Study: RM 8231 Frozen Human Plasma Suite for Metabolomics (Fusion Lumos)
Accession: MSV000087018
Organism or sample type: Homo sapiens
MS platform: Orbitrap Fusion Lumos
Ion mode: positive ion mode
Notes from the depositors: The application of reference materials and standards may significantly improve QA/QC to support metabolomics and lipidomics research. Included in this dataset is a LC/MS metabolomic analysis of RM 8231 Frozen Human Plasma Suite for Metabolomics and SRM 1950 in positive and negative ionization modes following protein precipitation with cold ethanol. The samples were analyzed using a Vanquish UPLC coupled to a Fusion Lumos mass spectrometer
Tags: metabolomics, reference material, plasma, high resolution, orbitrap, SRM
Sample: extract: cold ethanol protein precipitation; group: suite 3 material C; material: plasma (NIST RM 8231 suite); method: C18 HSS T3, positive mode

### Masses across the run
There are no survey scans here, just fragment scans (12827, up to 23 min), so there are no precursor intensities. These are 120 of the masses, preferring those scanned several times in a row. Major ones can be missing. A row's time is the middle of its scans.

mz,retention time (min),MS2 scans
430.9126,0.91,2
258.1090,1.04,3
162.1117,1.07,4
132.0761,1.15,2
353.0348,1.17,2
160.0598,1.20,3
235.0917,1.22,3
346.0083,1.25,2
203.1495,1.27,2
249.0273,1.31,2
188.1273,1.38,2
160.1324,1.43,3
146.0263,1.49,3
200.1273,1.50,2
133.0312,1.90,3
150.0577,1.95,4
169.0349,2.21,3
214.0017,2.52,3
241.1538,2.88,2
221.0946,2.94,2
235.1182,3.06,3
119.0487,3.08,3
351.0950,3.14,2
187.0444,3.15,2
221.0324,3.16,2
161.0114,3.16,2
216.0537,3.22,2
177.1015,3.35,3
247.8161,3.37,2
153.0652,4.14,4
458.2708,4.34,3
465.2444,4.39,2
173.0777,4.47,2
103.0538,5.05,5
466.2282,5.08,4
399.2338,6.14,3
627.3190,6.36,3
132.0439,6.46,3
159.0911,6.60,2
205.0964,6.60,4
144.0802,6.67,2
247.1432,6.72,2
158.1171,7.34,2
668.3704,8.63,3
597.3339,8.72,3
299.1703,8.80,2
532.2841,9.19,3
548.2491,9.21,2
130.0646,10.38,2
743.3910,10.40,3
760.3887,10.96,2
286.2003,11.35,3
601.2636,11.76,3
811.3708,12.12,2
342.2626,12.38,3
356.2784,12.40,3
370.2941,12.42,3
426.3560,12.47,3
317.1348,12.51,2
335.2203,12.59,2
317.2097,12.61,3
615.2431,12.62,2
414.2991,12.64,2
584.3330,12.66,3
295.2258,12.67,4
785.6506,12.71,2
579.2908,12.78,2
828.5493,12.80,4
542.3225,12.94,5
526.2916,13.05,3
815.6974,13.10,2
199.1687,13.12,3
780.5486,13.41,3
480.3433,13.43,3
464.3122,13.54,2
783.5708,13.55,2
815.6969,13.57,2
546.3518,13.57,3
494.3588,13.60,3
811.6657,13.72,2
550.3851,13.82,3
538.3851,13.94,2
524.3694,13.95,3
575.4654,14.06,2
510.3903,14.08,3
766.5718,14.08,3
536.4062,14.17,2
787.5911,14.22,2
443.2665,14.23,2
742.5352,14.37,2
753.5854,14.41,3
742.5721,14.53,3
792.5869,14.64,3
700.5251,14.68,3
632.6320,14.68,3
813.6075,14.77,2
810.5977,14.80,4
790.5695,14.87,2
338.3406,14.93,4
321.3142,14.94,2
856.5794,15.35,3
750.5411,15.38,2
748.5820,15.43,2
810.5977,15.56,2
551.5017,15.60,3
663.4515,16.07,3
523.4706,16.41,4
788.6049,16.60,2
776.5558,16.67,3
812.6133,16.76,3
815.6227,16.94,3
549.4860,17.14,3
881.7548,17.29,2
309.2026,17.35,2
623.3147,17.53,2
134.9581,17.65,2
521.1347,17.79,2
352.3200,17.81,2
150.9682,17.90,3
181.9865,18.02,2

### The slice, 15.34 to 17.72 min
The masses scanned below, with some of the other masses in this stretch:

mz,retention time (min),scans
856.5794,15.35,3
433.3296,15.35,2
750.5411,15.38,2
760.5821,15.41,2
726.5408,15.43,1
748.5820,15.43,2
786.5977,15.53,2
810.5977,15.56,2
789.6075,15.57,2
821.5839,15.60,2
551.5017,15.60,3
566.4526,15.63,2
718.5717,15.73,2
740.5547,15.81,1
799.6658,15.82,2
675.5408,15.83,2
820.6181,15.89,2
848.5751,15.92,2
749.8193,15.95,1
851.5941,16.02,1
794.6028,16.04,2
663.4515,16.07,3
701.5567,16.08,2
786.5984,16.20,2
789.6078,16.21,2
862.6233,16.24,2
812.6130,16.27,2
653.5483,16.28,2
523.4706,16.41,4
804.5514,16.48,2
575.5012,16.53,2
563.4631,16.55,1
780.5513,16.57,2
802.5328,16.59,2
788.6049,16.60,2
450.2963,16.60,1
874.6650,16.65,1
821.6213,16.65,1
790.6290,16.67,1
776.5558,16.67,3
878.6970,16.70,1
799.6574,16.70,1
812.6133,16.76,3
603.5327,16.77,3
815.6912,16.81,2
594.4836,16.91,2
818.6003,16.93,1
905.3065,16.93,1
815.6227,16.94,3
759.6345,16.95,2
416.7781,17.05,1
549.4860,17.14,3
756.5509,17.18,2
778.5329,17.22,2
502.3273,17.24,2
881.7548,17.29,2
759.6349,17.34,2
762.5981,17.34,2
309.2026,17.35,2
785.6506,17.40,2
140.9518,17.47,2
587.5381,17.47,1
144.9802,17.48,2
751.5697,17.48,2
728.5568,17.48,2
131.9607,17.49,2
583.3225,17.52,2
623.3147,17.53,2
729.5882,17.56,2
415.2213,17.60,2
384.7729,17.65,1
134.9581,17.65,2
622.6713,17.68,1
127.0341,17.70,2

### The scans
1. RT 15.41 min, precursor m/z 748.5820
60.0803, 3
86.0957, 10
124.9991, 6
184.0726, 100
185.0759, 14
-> Fragments are those of a phosphatidylcholine. Mass fits PC 33:0, C41H82NO8P, as [M+H]+. Only the total of carbons and double bonds is known.
Assigned peaks: 86.0957 = C5H12N+ | 124.9991 = C2H6O4P+ | 184.0726 = C5H15NO4P+

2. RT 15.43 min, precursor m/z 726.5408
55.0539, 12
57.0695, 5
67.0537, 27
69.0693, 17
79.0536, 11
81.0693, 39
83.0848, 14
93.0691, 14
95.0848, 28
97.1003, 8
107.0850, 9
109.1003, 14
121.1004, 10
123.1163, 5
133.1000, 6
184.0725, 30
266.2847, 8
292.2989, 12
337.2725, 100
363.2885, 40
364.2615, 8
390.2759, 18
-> The ion is C41H77NO7P+. (p = 1.00).
Assigned peaks: 55.0539 = C4H7+ | 57.0695 = C4H9+ | 67.0537 = C5H7+ | 69.0693 = C5H9+ | 79.0536 = C6H7+ | 81.0693 = C6H9+ | 83.0848 = C6H11+ | 93.0691 = C7H9+ | 95.0848 = C7H11+ | 97.1003 = C7H13+ | 107.0850 = C8H11+ | 109.1003 = C8H13+ | 121.1004 = C9H13+ | 123.1163 = C9H15+ | 133.1000 = C10H13+ | 184.0725 = C5H15NO4P+ | 292.2989 = C20H38N+ | 337.2725 = C21H37O3+ | 363.2885 = C26H37N+• | 364.2615 = C25H34NO+ | 390.2759 = C27H36NO+

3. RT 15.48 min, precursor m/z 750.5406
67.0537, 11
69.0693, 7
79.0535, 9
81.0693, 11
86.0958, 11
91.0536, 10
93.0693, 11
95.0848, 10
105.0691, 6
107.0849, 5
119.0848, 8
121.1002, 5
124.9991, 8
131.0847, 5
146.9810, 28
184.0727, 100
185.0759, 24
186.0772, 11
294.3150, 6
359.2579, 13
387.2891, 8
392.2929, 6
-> Best ion formula, uncertain: C43H77NO7P+. (p = 0.82). Class: Glycerophospholipids.
Assigned peaks: 67.0537 = C5H7+ | 69.0693 = C5H9+ | 79.0535 = C6H7+ | 81.0693 = C6H9+ | 86.0958 = C5H12N+ | 91.0536 = C7H7+ | 93.0693 = C7H9+ | 95.0848 = C7H11+ | 105.0691 = C8H9+ | 107.0849 = C8H11+ | 119.0848 = C9H11+ | 121.1002 = C9H13+ | 124.9991 = C2H6O4P+ | 131.0847 = C10H11+ | 184.0727 = C5H15NO4P+ | 359.2579 = C26H33N+• | 392.2929 = C27H38NO+

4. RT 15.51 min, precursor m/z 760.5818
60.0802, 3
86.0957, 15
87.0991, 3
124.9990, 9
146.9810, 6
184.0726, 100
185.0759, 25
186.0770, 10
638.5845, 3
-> C42H83NO8P+; most likely C42H82NO8P as [M+H]+. No structure assigned. (p = 0.93).
Assigned peaks: 86.0957 = C5H12N+ | 124.9990 = C2H6O4P+ | 184.0726 = C5H15NO4P+

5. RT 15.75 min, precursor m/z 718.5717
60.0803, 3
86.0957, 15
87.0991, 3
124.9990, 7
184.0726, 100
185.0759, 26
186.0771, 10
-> ether phosphatidylcholine; PC O-32:1; C40H80NO7P; [M+H]+.
Assigned peaks: 86.0957 = C5H12N+ | 124.9990 = C2H6O4P+ | 184.0726 = C5H15NO4P+

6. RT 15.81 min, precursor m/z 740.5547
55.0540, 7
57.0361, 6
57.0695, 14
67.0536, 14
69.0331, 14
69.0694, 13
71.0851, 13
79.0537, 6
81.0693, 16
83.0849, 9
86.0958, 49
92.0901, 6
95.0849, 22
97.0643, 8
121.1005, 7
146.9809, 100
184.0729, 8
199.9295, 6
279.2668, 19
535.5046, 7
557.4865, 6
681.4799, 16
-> Comes out with scan 5, and the two masses fit one molecule, C40H80NO7P, as [M+H]+ there and [M+Na]+ here. So this ion is probably C40H80NNaO7P+.
Assigned peaks: 55.0540 = C4H7+ | 57.0695 = C4H9+ | 67.0536 = C5H7+ | 69.0331 = C4H5O+ | 69.0694 = C5H9+ | 71.0851 = C5H11+ | 79.0537 = C6H7+ | 81.0693 = C6H9+ | 83.0849 = C6H11+ | 86.0958 = C5H12N+ | 95.0849 = C7H11+ | 97.0643 = C6H9O+ | 121.1005 = C9H13+ | 146.9809 = C2H5NaO4P+ | 279.2668 = C19H35O+ | 535.5046 = C35H67O3+ | 557.4865 = C35H66NaO3+ | 681.4799 = C37H71NaO7P+

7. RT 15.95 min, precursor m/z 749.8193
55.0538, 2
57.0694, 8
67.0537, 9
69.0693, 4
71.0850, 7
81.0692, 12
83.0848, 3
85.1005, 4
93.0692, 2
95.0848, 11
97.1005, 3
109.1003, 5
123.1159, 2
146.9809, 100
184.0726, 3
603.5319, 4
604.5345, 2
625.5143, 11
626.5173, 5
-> By mass alone: 109.1003 C8H13+, 95.0848 C7H11+, 81.0692 C6H9+, 71.0850 C5H11+, 67.0537 C5H7+, 57.0694 C4H9+.

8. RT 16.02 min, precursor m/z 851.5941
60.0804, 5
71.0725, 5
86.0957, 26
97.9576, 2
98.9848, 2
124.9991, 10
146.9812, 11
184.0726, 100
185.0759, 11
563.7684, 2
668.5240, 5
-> Best ion formula, uncertain: C46H86NNaO9P+. The selected precursor is its M+1 isotope peak. (p = 0.61)

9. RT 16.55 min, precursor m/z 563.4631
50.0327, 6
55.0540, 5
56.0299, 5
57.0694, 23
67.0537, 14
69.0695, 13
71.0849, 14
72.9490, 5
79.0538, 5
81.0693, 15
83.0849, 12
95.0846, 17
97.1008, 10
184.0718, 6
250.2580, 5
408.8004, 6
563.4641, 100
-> By mass alone: 97.1008 C7H13+, 95.0846 C7H11+, 83.0849 C6H11+, 81.0693 C6H9+, 79.0538 C6H7+, 71.0849 C5H11+, 69.0695 C5H9+, 67.0537 C5H7+, 57.0694 C4H9+, 55.0540 C4H7+. Ranked ion formulas (unconfirmed): C33H64NaO5+ 0.25.

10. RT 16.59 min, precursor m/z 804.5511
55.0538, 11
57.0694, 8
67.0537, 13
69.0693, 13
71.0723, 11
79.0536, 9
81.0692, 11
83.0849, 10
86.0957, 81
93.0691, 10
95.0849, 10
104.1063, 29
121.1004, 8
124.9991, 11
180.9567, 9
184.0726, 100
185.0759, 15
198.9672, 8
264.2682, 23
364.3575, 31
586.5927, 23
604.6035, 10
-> [M+H]+ of PC 38:7, C46H78NO8P (rule-based lipid annotation).
Assigned peaks: 55.0538 = C4H7+ | 57.0694 = C4H9+ | 67.0537 = C5H7+ | 69.0693 = C5H9+ | 79.0536 = C6H7+ | 81.0692 = C6H9+ | 83.0849 = C6H11+ | 86.0957 = C5H12N+ | 93.0691 = C7H9+ | 95.0849 = C7H11+ | 104.1063 = C5H14NO+ | 121.1004 = C9H13+ | 124.9991 = C2H6O4P+ | 184.0726 = C5H15NO4P+

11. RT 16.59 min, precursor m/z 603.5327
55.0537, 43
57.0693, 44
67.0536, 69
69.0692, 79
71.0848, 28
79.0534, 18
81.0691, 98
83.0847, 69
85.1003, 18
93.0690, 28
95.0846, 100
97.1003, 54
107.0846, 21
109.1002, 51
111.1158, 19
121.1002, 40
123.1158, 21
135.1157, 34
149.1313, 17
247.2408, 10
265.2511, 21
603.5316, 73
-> The ion is C39H71O4+. (p = 1.00). Class: Glycerolipids.
Assigned peaks: 55.0537 = C4H7+ | 57.0693 = C4H9+ | 67.0536 = C5H7+ | 69.0692 = C5H9+ | 71.0848 = C5H11+ | 79.0534 = C6H7+ | 81.0691 = C6H9+ | 83.0847 = C6H11+ | 85.1003 = C6H13+ | 93.0690 = C7H9+ | 95.0846 = C7H11+ | 97.1003 = C7H13+ | 107.0846 = C8H11+ | 109.1002 = C8H13+ | 111.1158 = C8H15+ | 121.1002 = C9H13+ | 123.1158 = C9H15+ | 135.1157 = C10H15+ | 149.1313 = C11H17+ | 247.2408 = C18H31+ | 265.2511 = C18H33O+ | 603.5316 = C39H71O4+ (precursor)

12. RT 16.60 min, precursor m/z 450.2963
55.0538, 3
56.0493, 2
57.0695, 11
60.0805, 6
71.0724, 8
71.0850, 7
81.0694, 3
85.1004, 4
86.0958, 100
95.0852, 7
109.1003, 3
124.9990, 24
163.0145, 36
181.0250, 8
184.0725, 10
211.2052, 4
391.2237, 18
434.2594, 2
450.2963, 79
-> The ion is C22H45NO6P+. (p = 0.98).
Assigned peaks: 57.0695 = C4H9+ | 60.0805 = C3H10N+ | 71.0850 = C5H11+ | 86.0958 = C5H12N+ | 95.0852 = C7H11+ | 124.9990 = C2H6O4P+ | 163.0145 = C5H8O4P+ | 181.0250 = C5H10O5P+ | 184.0725 = C5H15NO4P+ | 211.2052 = C14H27O+ | 450.2963 = C22H45NO6P+ (precursor)

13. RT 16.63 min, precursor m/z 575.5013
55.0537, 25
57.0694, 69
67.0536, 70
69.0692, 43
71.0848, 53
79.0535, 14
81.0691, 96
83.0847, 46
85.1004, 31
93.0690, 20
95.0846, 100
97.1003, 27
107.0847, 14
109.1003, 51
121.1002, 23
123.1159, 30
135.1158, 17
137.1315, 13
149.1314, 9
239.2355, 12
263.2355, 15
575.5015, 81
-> The ion is C37H67O4+. (p = 1.00). Class: Glycerolipids.
Assigned peaks: 55.0537 = C4H7+ | 57.0694 = C4H9+ | 67.0536 = C5H7+ | 69.0692 = C5H9+ | 71.0848 = C5H11+ | 79.0535 = C6H7+ | 81.0691 = C6H9+ | 83.0847 = C6H11+ | 85.1004 = C6H13+ | 93.0690 = C7H9+ | 95.0846 = C7H11+ | 97.1003 = C7H13+ | 107.0847 = C8H11+ | 109.1003 = C8H13+ | 121.1002 = C9H13+ | 123.1159 = C9H15+ | 135.1158 = C10H15+ | 137.1315 = C10H17+ | 149.1314 = C11H17+ | 239.2355 = C16H31O+ | 263.2355 = C18H31O+ | 575.5015 = C37H67O4+ (precursor)

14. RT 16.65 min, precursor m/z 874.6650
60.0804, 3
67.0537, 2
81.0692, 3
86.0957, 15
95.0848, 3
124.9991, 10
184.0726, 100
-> Lipid: PC O-44:7 (C52H92NO7P, [M+H]+).
Assigned peaks: 86.0957 = C5H12N+ | 124.9991 = C2H6O4P+ | 184.0726 = C5H15NO4P+

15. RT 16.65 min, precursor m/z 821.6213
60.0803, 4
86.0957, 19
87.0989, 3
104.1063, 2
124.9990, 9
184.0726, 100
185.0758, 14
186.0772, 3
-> Best ion formula, uncertain: C48H87NO7P+. The selected precursor is its M+1 isotope peak. (p = 0.57)

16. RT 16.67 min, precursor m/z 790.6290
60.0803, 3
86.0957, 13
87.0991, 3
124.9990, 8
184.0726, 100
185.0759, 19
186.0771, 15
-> Lipid: PC 36:0 (C44H88NO8P, [M+H]+).
Assigned peaks: 86.0957 = C5H12N+ | 124.9990 = C2H6O4P+ | 184.0726 = C5H15NO4P+

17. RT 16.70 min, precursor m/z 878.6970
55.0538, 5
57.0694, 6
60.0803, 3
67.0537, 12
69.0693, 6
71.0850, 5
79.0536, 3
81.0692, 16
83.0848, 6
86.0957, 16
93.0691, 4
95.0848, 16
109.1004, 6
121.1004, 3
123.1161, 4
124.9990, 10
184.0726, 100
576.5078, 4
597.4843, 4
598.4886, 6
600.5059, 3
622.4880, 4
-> ether phosphatidylcholine; PC O-44:5; C52H96NO7P; [M+H]+.
Assigned peaks: 55.0538 = C4H7+ | 57.0694 = C4H9+ | 67.0537 = C5H7+ | 69.0693 = C5H9+ | 71.0850 = C5H11+ | 81.0692 = C6H9+ | 83.0848 = C6H11+ | 86.0957 = C5H12N+ | 93.0691 = C7H9+ | 95.0848 = C7H11+ | 109.1004 = C8H13+ | 124.9990 = C2H6O4P+ | 184.0726 = C5H15NO4P+

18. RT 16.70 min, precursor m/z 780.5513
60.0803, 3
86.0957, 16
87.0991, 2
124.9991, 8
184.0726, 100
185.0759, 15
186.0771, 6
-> Level 3: PC 36:5 | C44H78NO8P | [M+H]+. Sum composition; the individual chains are not resolved.
Assigned peaks: 86.0957 = C5H12N+ | 124.9991 = C2H6O4P+ | 184.0726 = C5H15NO4P+

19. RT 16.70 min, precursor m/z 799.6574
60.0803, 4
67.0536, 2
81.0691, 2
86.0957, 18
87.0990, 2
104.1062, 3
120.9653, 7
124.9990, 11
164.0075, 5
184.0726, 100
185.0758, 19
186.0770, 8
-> Tentatively the lipid SM 41:3;O2 (C46H89N2O6P, [M+H]+). The selected precursor is its M+2 isotope peak. (p = 0.56)

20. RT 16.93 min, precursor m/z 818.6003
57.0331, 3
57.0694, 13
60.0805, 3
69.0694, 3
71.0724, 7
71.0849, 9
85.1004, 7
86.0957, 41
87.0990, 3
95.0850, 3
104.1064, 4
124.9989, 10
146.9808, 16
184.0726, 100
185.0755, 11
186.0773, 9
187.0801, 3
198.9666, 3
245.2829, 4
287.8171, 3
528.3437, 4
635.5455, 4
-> C48H85NO7P+; most likely C48H84NO7P as [M+H]+. No structure assigned. (p = 0.86). Class: Glycerophospholipids.
Assigned peaks: 57.0694 = C4H9+ | 71.0849 = C5H11+ | 85.1004 = C6H13+ | 86.0957 = C5H12N+ | 124.9989 = C2H6O4P+ | 184.0726 = C5H15NO4P+

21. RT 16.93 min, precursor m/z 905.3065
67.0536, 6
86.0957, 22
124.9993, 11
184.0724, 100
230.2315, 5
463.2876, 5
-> By mass alone: 86.0957 C5H12N+, 67.0536 C5H7+.

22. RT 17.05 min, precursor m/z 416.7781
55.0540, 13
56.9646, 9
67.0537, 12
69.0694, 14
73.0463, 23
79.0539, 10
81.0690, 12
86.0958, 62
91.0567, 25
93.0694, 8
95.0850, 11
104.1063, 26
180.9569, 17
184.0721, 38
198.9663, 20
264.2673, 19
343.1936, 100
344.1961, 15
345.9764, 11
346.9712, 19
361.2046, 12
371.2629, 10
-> By mass alone: 104.1063 C5H14NO+, 95.0850 C7H11+, 93.0694 C7H9+, 86.0958 C5H12N+, 81.0690 C6H9+, 79.0539 C6H7+, 69.0694 C5H9+, 67.0537 C5H7+, 55.0540 C4H7+. Often a marker: 104.1063 (choline); isomers are possible.

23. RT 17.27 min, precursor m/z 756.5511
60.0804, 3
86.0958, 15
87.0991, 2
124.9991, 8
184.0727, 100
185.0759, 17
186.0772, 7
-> Fragments are those of a phosphatidylcholine. Mass fits PC 34:3, C42H78NO8P, as [M+H]+.
Assigned peaks: 86.0958 = C5H12N+ | 124.9991 = C2H6O4P+ | 184.0727 = C5H15NO4P+

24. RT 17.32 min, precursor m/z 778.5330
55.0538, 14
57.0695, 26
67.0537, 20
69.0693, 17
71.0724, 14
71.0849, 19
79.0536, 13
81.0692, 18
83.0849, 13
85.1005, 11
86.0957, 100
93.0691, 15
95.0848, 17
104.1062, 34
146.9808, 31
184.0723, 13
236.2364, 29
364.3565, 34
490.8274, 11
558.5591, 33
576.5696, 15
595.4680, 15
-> Appears at about the same time as scan 23, and together they fit one molecule, C42H78NO8P, as [M+H]+ there and [M+Na]+ here. Likely the lipid PC 34:3 (C42H78NO8P, [M+Na]+). (p = 0.86).
Assigned peaks: 55.0538 = C4H7+ | 57.0695 = C4H9+ | 67.0537 = C5H7+ | 69.0693 = C5H9+ | 71.0849 = C5H11+ | 79.0536 = C6H7+ | 81.0692 = C6H9+ | 83.0849 = C6H11+ | 85.1005 = C6H13+ | 86.0957 = C5H12N+ | 93.0691 = C7H9+ | 95.0848 = C7H11+ | 104.1062 = C5H14NO+ | 146.9808 = C2H5NaO4P+ | 236.2364 = C16H30N+ | 595.4680 = C39H63O4+

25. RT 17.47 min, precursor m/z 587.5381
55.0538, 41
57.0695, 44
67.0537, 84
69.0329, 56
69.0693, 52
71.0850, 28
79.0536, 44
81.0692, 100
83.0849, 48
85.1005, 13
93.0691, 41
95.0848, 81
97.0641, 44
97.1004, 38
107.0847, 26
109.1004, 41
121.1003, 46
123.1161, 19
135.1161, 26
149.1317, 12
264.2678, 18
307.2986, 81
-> C39H71O3+; most likely C39H70O3 as [M+H]+. No structure assigned. (p = 0.75).
Assigned peaks: 55.0538 = C4H7+ | 57.0695 = C4H9+ | 67.0537 = C5H7+ | 69.0329 = C4H5O+ | 69.0693 = C5H9+ | 71.0850 = C5H11+ | 79.0536 = C6H7+ | 81.0692 = C6H9+ | 83.0849 = C6H11+ | 85.1005 = C6H13+ | 93.0691 = C7H9+ | 95.0848 = C7H11+ | 97.0641 = C6H9O+ | 97.1004 = C7H13+ | 107.0847 = C8H11+ | 109.1004 = C8H13+ | 121.1003 = C9H13+ | 123.1161 = C9H15+ | 135.1161 = C10H15+ | 149.1317 = C11H17+
Structure candidates for C39H70O3 [M+H]+, most likely first: 2-[(Z)-octadec-9-enoyl]-4-oxohenicos-12-enal, CCCCCCCCC=CCCCCCCCC(=O)CC(C=O)C(=O)CCCCCCCC=CCCCCCCCC (7%) | CCCCCC=CCC=CCCCCCCCC(=O)OCCCC(=O)CCCCCCCC=CCCCCCCCC (in silico) (6%) | CCCCCC=CCC=CCCCCCCCCC(O)CCOC(=O)CCCCCCCC=CCC=CCCCCC (4%) | not listed (83%)

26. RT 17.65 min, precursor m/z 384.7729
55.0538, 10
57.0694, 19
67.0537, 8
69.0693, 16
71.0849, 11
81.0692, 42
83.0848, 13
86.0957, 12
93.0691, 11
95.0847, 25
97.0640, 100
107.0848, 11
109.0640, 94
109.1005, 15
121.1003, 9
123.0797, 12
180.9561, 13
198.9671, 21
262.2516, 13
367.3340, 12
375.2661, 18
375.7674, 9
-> By mass alone: 123.0797 C8H11O+, 121.1003 C9H13+, 109.1005 C8H13+, 109.0640 C7H9O+, 107.0848 C8H11+, 97.0640 C6H9O+, 95.0847 C7H11+, 93.0691 C7H9+, 86.0957 C5H12N+, 83.0848 C6H11+, 81.0692 C6H9+, 71.0849 C5H11+, 69.0693 C5H9+, 67.0537 C5H7+, 57.0694 C4H9+, 55.0538 C4H7+.

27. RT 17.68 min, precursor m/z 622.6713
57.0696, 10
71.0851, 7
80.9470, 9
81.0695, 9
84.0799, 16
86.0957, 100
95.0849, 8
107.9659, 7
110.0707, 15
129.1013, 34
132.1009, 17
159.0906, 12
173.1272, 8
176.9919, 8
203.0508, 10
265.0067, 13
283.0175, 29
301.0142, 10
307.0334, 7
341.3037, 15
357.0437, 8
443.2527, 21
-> By mass alone: 173.1272 C8H17N2O2+, 159.0906 C10H11N2+, 132.1009 C6H14NO2+, 129.1013 C6H13N2O+, 110.0707 C5H8N3+, 95.0849 C7H11+, 86.0957 C5H12N+, 84.0799 C5H10N+, 81.0695 C6H9+, 71.0851 C5H11+, 57.0696 C4H9+. Often a marker: 86.0957 (leucine or isoleucine immonium), 84.0799 (lysine or pipecolate immonium); isomers are possible.

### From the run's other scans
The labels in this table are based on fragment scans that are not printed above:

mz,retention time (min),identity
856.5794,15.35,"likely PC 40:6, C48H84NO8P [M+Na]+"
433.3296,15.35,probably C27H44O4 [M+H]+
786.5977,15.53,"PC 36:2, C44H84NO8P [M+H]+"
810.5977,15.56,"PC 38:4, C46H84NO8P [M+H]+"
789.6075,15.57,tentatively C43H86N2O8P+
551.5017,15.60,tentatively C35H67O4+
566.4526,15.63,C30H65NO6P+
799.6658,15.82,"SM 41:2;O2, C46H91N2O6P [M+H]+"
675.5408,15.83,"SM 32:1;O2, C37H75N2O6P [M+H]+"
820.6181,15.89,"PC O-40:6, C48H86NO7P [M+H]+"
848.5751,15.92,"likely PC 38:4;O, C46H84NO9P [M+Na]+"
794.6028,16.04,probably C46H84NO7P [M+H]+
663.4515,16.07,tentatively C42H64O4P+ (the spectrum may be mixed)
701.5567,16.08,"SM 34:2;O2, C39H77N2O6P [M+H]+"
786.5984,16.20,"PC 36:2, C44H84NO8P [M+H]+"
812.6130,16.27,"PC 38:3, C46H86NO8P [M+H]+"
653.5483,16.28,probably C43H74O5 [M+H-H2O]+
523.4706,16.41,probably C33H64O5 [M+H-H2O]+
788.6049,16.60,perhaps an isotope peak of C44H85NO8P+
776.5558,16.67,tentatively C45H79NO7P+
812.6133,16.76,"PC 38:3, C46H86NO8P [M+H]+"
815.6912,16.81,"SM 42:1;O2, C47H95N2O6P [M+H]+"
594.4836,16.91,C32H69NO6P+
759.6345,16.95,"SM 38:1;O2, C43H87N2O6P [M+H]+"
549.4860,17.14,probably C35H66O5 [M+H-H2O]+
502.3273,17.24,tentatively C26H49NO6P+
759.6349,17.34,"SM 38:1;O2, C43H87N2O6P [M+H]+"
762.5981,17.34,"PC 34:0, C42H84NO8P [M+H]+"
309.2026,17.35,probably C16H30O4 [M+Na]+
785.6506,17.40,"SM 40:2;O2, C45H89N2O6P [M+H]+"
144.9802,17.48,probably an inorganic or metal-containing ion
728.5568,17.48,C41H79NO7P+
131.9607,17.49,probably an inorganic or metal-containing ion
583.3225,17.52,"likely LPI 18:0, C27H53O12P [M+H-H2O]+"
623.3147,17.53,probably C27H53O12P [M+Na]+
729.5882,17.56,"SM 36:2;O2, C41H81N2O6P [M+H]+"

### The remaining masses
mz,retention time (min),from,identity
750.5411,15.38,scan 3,tentatively C43H77NO7P+
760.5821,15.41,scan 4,probably C42H82NO8P [M+H]+
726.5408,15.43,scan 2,C41H77NO7P+
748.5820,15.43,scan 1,"PC 33:0, C41H82NO8P [M+H]+"
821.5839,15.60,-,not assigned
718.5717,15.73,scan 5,"PC O-32:1, C40H80NO7P [M+H]+"
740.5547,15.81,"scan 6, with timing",probably [M+Na]+ of the molecule that gives 718.5717 (PC O-32:1)
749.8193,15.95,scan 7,not assigned
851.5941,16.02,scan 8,perhaps an isotope peak of C46H86NNaO9P+
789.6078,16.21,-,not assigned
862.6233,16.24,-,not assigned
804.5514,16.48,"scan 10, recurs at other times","PC 38:7, C46H78NO8P [M+H]+ (perhaps background, or a peak's tail)"
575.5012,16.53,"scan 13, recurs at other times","C37H67O4+ (perhaps background, or a peak's tail)"
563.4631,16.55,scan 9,not assigned
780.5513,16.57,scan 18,"PC 36:5, C44H78NO8P [M+H]+"
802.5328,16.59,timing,probably [M+Na]+ of the molecule that gives 780.5513 (PC 36:5)
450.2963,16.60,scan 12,C22H45NO6P+
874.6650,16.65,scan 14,"PC O-44:7, C52H92NO7P [M+H]+"
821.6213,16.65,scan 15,perhaps an isotope peak of C48H87NO7P+
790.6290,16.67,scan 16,"PC 36:0, C44H88NO8P [M+H]+"
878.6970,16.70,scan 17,"PC O-44:5, C52H96NO7P [M+H]+"
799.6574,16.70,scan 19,perhaps an isotope peak of C46H90N2O6P+
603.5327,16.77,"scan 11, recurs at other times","C39H71O4+ (perhaps background, or a peak's tail)"
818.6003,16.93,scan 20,probably C48H84NO7P [M+H]+
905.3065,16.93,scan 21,not assigned
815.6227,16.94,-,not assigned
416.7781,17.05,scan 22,not assigned
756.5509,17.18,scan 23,"PC 34:3, C42H78NO8P [M+H]+"
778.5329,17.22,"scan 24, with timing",probably [M+Na]+ of the molecule that gives 756.5509 (PC 34:3)
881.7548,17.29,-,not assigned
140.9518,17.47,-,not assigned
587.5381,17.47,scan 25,probably C39H70O3 [M+H]+
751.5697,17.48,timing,probably [M+Na]+ of the molecule that gives 729.5882 (SM 36:2;O2)
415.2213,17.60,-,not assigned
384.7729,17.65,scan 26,not assigned
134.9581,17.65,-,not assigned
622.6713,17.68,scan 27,not assigned
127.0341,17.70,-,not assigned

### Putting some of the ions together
- At 15.73 min, 2 masses probably come from one molecule, PC O-32:1 (C40H80NO7P): 718.5717 [M+H]+ and 740.5547 [M+Na]+.
- At 16.57 min, 2 masses probably come from one molecule, PC 36:5 (C44H78NO8P): 780.5513 [M+H]+ and 802.5328 [M+Na]+.
- At 17.18 min, 2 masses probably come from one molecule, PC 34:3 (C42H78NO8P): 756.5509 [M+H]+ and 778.5329 [M+Na]+.
- At 17.56 min, 2 masses probably come from one molecule, SM 36:2;O2 (C41H81N2O6P): 729.5882 [M+H]+ and 751.5697 [M+Na]+.